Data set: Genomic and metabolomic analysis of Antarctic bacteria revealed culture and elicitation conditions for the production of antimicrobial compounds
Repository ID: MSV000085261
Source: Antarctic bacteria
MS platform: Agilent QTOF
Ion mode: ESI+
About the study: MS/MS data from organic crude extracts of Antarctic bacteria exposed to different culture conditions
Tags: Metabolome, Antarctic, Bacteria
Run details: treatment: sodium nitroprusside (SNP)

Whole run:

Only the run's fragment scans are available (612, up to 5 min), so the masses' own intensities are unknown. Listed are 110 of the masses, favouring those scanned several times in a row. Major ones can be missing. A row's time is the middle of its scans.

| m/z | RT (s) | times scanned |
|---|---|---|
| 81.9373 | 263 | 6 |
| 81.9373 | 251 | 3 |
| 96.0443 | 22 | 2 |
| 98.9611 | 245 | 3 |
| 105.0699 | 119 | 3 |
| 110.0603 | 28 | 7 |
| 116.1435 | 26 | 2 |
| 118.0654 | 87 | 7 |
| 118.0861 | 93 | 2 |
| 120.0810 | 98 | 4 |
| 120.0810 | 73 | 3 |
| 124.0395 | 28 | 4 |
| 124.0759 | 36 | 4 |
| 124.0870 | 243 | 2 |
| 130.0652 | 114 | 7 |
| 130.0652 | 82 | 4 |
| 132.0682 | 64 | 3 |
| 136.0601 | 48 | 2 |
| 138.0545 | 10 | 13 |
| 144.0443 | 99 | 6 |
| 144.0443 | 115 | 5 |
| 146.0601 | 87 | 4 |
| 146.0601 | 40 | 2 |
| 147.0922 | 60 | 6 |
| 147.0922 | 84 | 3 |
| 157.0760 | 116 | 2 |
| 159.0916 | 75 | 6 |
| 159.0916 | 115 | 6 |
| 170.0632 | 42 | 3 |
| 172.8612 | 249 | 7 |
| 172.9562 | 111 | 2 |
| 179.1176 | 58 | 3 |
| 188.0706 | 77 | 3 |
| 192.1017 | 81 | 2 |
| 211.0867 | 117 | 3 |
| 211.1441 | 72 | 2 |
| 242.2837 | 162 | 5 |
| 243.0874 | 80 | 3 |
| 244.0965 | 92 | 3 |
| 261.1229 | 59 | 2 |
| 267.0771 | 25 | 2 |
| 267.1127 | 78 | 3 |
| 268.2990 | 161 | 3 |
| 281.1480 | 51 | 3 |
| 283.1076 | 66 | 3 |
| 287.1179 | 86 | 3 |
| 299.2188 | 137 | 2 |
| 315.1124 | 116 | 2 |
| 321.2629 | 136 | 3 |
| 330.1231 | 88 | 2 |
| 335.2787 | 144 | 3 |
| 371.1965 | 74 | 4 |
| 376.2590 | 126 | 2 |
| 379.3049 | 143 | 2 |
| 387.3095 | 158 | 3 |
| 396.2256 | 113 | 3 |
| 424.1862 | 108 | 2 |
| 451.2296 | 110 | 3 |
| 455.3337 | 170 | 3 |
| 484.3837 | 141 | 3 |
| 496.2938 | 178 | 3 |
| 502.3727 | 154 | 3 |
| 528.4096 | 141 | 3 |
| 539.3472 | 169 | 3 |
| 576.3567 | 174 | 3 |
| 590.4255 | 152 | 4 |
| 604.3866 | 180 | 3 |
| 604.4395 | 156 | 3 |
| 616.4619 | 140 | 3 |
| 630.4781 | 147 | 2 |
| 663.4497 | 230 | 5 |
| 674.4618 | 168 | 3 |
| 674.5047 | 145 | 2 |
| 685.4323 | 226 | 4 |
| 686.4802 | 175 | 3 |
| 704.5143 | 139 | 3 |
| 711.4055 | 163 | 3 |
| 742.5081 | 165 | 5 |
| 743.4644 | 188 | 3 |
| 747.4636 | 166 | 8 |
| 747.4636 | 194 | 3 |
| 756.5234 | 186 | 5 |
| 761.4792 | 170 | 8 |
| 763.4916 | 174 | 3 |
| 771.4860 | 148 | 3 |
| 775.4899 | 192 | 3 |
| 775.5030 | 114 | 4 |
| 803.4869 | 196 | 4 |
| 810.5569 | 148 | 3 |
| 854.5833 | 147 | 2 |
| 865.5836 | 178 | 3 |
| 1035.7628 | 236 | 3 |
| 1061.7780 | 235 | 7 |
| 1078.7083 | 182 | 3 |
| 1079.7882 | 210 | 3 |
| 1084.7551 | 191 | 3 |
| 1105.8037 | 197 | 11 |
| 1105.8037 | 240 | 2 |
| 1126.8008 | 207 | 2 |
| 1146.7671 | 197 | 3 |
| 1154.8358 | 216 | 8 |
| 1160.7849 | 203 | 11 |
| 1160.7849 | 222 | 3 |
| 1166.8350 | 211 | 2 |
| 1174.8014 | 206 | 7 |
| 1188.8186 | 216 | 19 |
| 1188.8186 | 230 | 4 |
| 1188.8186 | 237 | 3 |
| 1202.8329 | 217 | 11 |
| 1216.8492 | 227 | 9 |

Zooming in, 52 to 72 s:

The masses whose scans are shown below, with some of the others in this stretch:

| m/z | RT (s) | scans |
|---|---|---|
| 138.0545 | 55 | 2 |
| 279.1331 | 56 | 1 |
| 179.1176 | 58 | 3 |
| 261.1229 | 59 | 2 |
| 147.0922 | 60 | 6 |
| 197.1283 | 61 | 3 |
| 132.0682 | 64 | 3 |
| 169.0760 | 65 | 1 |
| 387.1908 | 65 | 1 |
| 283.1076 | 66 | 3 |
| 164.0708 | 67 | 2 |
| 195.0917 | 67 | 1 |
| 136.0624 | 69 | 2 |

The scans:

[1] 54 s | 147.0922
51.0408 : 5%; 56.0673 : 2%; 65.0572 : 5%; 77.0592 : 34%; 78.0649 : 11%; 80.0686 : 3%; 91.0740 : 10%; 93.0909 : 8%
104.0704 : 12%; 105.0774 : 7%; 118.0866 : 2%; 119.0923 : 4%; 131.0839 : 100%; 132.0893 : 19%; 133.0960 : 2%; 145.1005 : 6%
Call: Ion formula probably C9H11N2+. A better scan would help confirm this. Some main peaks are unassigned, so the spectrum may be mixed.

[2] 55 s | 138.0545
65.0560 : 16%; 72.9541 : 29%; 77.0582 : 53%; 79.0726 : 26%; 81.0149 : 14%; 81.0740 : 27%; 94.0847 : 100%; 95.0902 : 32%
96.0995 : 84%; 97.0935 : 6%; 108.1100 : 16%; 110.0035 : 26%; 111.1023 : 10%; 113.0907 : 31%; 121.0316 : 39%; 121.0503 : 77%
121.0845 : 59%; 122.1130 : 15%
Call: Ion formula C7H8NO2+; adduct and structure open. A better scan would help confirm this.

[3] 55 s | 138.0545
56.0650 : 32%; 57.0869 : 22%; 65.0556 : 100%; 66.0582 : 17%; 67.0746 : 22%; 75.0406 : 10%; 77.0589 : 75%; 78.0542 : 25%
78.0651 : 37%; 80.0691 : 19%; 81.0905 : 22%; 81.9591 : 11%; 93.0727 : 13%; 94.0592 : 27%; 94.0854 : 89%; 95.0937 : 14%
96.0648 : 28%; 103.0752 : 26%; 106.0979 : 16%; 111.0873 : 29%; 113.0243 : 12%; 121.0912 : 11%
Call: Ion formula probably C7H8NO2+. A better scan would help confirm this. Some main peaks are unassigned, so the spectrum may be mixed.

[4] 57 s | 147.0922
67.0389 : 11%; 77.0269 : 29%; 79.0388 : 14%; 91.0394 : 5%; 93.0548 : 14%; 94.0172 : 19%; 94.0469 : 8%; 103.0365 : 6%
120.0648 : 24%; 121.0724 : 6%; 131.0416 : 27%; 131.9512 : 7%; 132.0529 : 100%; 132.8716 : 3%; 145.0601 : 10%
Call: Ion formula probably C9H11N2+. A better scan would help confirm this.

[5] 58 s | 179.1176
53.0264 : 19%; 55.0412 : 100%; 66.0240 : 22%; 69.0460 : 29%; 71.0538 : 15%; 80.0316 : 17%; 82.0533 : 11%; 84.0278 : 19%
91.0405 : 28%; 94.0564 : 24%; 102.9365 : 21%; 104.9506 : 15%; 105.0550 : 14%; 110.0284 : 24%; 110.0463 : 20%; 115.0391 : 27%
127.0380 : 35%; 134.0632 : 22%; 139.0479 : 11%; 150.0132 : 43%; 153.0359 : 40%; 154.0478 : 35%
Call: By mass alone: 69.0460 C3H5N2+. No confident formula. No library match.

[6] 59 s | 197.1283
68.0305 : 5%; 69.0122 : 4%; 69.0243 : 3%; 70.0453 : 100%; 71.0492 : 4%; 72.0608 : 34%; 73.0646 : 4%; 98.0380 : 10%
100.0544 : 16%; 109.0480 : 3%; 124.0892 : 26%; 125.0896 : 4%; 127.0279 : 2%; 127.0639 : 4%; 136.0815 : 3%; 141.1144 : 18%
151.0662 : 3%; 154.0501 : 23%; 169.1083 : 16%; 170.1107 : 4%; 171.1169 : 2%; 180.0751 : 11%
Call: Ion formula C10H17N2O2+; adduct and structure open. A better scan would help confirm this. Some main peaks are unassigned, so the spectrum may be mixed.

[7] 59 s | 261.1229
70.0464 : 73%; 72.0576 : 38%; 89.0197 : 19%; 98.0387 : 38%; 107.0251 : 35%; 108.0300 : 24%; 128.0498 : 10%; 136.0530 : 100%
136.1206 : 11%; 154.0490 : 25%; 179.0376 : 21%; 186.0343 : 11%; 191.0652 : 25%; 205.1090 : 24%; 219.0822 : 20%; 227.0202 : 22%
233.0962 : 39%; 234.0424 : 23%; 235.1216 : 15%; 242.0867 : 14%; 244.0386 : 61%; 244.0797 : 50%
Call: Ion formula C14H17N2O3+; adduct and structure open. A better scan would help confirm this.

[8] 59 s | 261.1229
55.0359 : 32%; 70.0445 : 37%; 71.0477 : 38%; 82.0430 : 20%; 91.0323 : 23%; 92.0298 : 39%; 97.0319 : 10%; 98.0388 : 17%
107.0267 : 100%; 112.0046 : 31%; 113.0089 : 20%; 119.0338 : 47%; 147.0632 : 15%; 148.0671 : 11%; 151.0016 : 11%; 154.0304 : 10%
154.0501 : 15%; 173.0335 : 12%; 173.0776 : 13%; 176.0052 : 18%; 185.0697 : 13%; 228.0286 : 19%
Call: Ion formula probably C14H17N2O3+. A better scan would help confirm this. Some main peaks are unassigned, so the spectrum may be mixed.

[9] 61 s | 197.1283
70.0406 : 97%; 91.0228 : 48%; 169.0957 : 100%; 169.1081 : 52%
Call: Ion formula probably C10H17N2O2+. (p = 0.52).
Assigned peaks: m/z 169.0957 C8H13N2O2+

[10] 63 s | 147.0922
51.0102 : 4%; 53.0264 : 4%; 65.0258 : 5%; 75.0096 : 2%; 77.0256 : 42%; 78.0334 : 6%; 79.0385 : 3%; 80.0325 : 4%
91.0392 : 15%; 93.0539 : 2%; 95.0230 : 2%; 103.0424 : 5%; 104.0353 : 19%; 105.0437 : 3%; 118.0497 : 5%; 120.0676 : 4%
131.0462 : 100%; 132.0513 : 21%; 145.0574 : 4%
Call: Ion formula probably C9H11N2+. A better scan would help confirm this. Some main peaks are unassigned, so the spectrum may be mixed.

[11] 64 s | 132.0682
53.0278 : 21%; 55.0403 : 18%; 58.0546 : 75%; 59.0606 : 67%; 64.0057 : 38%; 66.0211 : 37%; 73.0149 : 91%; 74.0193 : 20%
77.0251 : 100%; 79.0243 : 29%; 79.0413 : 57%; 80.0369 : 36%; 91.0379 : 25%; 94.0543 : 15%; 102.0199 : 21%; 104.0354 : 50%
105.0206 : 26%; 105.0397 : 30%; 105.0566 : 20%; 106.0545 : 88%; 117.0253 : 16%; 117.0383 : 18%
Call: Precursor loses HCN to 105.0566, C5H8 to 64.0057. No confident formula. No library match.

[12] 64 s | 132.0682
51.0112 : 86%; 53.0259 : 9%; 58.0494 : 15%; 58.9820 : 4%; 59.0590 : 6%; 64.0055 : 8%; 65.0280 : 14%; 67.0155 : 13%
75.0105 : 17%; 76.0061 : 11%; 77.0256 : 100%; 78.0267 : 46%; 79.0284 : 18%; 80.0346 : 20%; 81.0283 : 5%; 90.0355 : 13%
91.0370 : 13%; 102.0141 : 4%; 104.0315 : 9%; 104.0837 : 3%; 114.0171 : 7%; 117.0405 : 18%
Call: Precursor loses C4H8 to 76.0061. No confident formula. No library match.

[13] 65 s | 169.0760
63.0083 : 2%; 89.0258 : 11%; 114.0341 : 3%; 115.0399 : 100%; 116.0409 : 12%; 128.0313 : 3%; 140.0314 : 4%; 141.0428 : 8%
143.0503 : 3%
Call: Likely formula C11H8N2 ([M+H]+, ion C11H9N2+). (p = 0.97).
Assigned peaks: m/z 141.0428 C9H5N2+
Ranked candidates for C11H8N2 [M+H]+: Norharman, c1ccc2c(c1)[nH]c1cnccc12 (0.38); 5-Carboline, c1ccc2c(c1)[nH]c1ccncc12 (0.05); Carboline, c1ccc2c(c1)[nH]c1ncccc12 (0.04); N#CC1C2=CC=NC2=CC2=CCC21 (0.03); none of these (0.50)

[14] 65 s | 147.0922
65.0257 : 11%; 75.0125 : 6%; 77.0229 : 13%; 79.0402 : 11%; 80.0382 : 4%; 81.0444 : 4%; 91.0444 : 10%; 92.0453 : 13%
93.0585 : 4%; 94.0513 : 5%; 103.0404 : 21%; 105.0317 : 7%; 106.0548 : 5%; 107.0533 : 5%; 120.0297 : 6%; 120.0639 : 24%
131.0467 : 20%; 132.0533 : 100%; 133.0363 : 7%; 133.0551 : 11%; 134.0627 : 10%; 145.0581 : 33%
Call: Ion formula probably C9H11N2+. A better scan would help confirm this.

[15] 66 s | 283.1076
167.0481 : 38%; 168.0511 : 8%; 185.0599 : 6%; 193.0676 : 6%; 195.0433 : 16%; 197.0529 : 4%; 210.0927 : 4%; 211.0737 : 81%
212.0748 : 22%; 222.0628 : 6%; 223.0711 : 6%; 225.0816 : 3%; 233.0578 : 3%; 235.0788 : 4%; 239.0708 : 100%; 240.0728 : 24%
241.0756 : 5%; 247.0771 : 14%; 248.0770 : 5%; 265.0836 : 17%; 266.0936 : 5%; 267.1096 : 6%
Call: Likely formula C16H14N2O3 ([M+H]+, ion C16H15N2O3+). (p = 0.74). Likely class: Harmala alkaloids. A better scan would help confirm this.
Assigned peaks: m/z 167.0481 C12H7O+; m/z 185.0599 C12H9O2+; m/z 195.0433 C13H7O2+; m/z 211.0737 C14H11O2+; m/z 239.0708 C15H11O3+

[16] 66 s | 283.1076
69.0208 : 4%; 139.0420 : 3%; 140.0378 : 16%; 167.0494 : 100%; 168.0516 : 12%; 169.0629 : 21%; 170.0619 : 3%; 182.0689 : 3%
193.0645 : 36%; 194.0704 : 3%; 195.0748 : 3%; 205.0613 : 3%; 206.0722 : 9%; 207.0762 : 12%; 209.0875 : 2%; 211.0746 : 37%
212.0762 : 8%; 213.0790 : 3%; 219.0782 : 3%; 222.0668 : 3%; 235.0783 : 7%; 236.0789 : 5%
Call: Likely formula C16H14N2O3 ([M+H]+, ion C16H15N2O3+). (p = 0.74). Likely class: Harmala alkaloids. A better scan would help confirm this.
Assigned peaks: m/z 167.0494 C12H7O+; m/z 169.0629 C12H9O+; m/z 193.0645 C14H9O+; m/z 207.0762 C10H11N2O3+; m/z 211.0746 C14H11O2+

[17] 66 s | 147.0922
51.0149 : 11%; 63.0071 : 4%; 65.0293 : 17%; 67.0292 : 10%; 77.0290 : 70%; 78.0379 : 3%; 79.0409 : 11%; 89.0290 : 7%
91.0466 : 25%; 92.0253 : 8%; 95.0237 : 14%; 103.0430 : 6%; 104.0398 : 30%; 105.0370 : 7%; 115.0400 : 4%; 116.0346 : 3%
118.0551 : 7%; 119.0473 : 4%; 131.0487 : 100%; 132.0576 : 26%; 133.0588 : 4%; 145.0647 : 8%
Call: Ion formula probably C9H11N2+. Some main peaks are unassigned, so the spectrum may be mixed.

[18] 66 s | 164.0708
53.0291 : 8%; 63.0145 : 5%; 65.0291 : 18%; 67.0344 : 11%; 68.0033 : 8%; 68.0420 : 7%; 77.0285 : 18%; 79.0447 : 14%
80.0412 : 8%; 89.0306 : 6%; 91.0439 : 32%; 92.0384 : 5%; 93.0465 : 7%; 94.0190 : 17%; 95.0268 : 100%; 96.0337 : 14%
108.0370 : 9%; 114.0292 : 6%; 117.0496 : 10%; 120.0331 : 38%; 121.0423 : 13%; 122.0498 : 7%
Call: Ion formula probably C9H10NO2+. A better scan would help confirm this. Some main peaks are unassigned, so the spectrum may be mixed.

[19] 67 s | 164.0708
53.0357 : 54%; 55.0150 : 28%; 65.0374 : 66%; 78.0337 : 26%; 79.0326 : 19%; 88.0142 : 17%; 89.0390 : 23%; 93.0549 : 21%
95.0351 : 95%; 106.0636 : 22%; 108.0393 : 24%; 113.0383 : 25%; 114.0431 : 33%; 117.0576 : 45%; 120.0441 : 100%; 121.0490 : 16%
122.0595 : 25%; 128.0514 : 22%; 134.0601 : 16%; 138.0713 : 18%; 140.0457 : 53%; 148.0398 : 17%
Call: Likely formula C9H9NO2 ([M+H]+, ion C9H10NO2+). (p = 0.86).
Assigned peaks: m/z 65.0374 C5H5+; m/z 78.0337 C5H4N+; m/z 89.0390 C7H5+; m/z 106.0636 C7H8N+; m/z 120.0441 C7H6NO+; m/z 122.0595 C7H8NO+; m/z 134.0601 C8H8NO+; m/z 148.0398 C8H6NO2+
Ranked candidates for C9H9NO2 [M+H]+: 4-oxo-4-(pyridin-3-yl)butanal, O=CCCC(=O)c1cccnc1 (0.25); 4-(2-oxo-1H-pyridin-4-yl)but-3-enal, O=CCC=Cc1cc[nH]c(=O)c1 (0.06); 4-(6-oxo-1H-pyridin-3-yl)but-3-enal, O=CCC=Cc1ccc(=O)[nH]c1 (0.06); none of these (0.63)

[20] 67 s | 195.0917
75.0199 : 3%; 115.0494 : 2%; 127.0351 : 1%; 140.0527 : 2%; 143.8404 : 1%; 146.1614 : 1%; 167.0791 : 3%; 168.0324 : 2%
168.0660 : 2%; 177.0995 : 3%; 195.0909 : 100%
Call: Ion formula C13H11N2+; adduct and structure open. A better scan would help confirm this.

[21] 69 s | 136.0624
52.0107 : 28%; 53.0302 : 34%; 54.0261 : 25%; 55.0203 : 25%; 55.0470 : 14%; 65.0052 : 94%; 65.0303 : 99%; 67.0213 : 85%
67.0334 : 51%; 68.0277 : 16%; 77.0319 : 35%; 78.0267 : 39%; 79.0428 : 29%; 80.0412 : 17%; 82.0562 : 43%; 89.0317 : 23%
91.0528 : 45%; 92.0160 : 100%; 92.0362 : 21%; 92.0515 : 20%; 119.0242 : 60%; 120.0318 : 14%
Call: Ion formula C5H6N5+; adduct and structure open. A better scan would help confirm this. Some main peaks are unassigned, so the spectrum may be mixed.

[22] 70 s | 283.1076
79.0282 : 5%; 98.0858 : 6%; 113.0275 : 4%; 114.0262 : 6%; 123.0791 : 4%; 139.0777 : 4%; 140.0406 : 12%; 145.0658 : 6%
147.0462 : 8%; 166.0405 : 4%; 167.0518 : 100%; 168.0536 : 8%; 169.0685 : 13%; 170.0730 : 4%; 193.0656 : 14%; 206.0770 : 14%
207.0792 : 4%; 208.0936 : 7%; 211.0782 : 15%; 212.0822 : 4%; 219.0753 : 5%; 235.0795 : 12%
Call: Ion formula C16H15N2O3+; adduct and structure open. A better scan would help confirm this. Some main peaks are unassigned, so the spectrum may be mixed.

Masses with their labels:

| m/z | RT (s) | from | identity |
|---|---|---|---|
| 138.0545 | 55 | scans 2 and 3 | probably C7H8NO2+ |
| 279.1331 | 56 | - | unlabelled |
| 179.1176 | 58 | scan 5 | unlabelled |
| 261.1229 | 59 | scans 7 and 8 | probably C14H17N2O3+ |
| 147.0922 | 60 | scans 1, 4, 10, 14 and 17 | tentatively C9H11N2+ (the spectrum may be mixed) |
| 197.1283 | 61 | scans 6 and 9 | probably C10H17N2O2+ (the spectrum may be mixed) |
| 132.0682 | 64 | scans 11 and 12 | unlabelled |
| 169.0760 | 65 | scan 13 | probably C11H8N2 [M+H]+ |
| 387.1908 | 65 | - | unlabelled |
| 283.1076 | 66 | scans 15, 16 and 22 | probably C16H14N2O3 [M+H]+ |
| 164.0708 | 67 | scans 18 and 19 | probably C9H9NO2 [M+H]+ |
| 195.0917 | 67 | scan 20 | probably C13H11N2+ |
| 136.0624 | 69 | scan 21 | probably C5H6N5+ (the spectrum may be mixed) |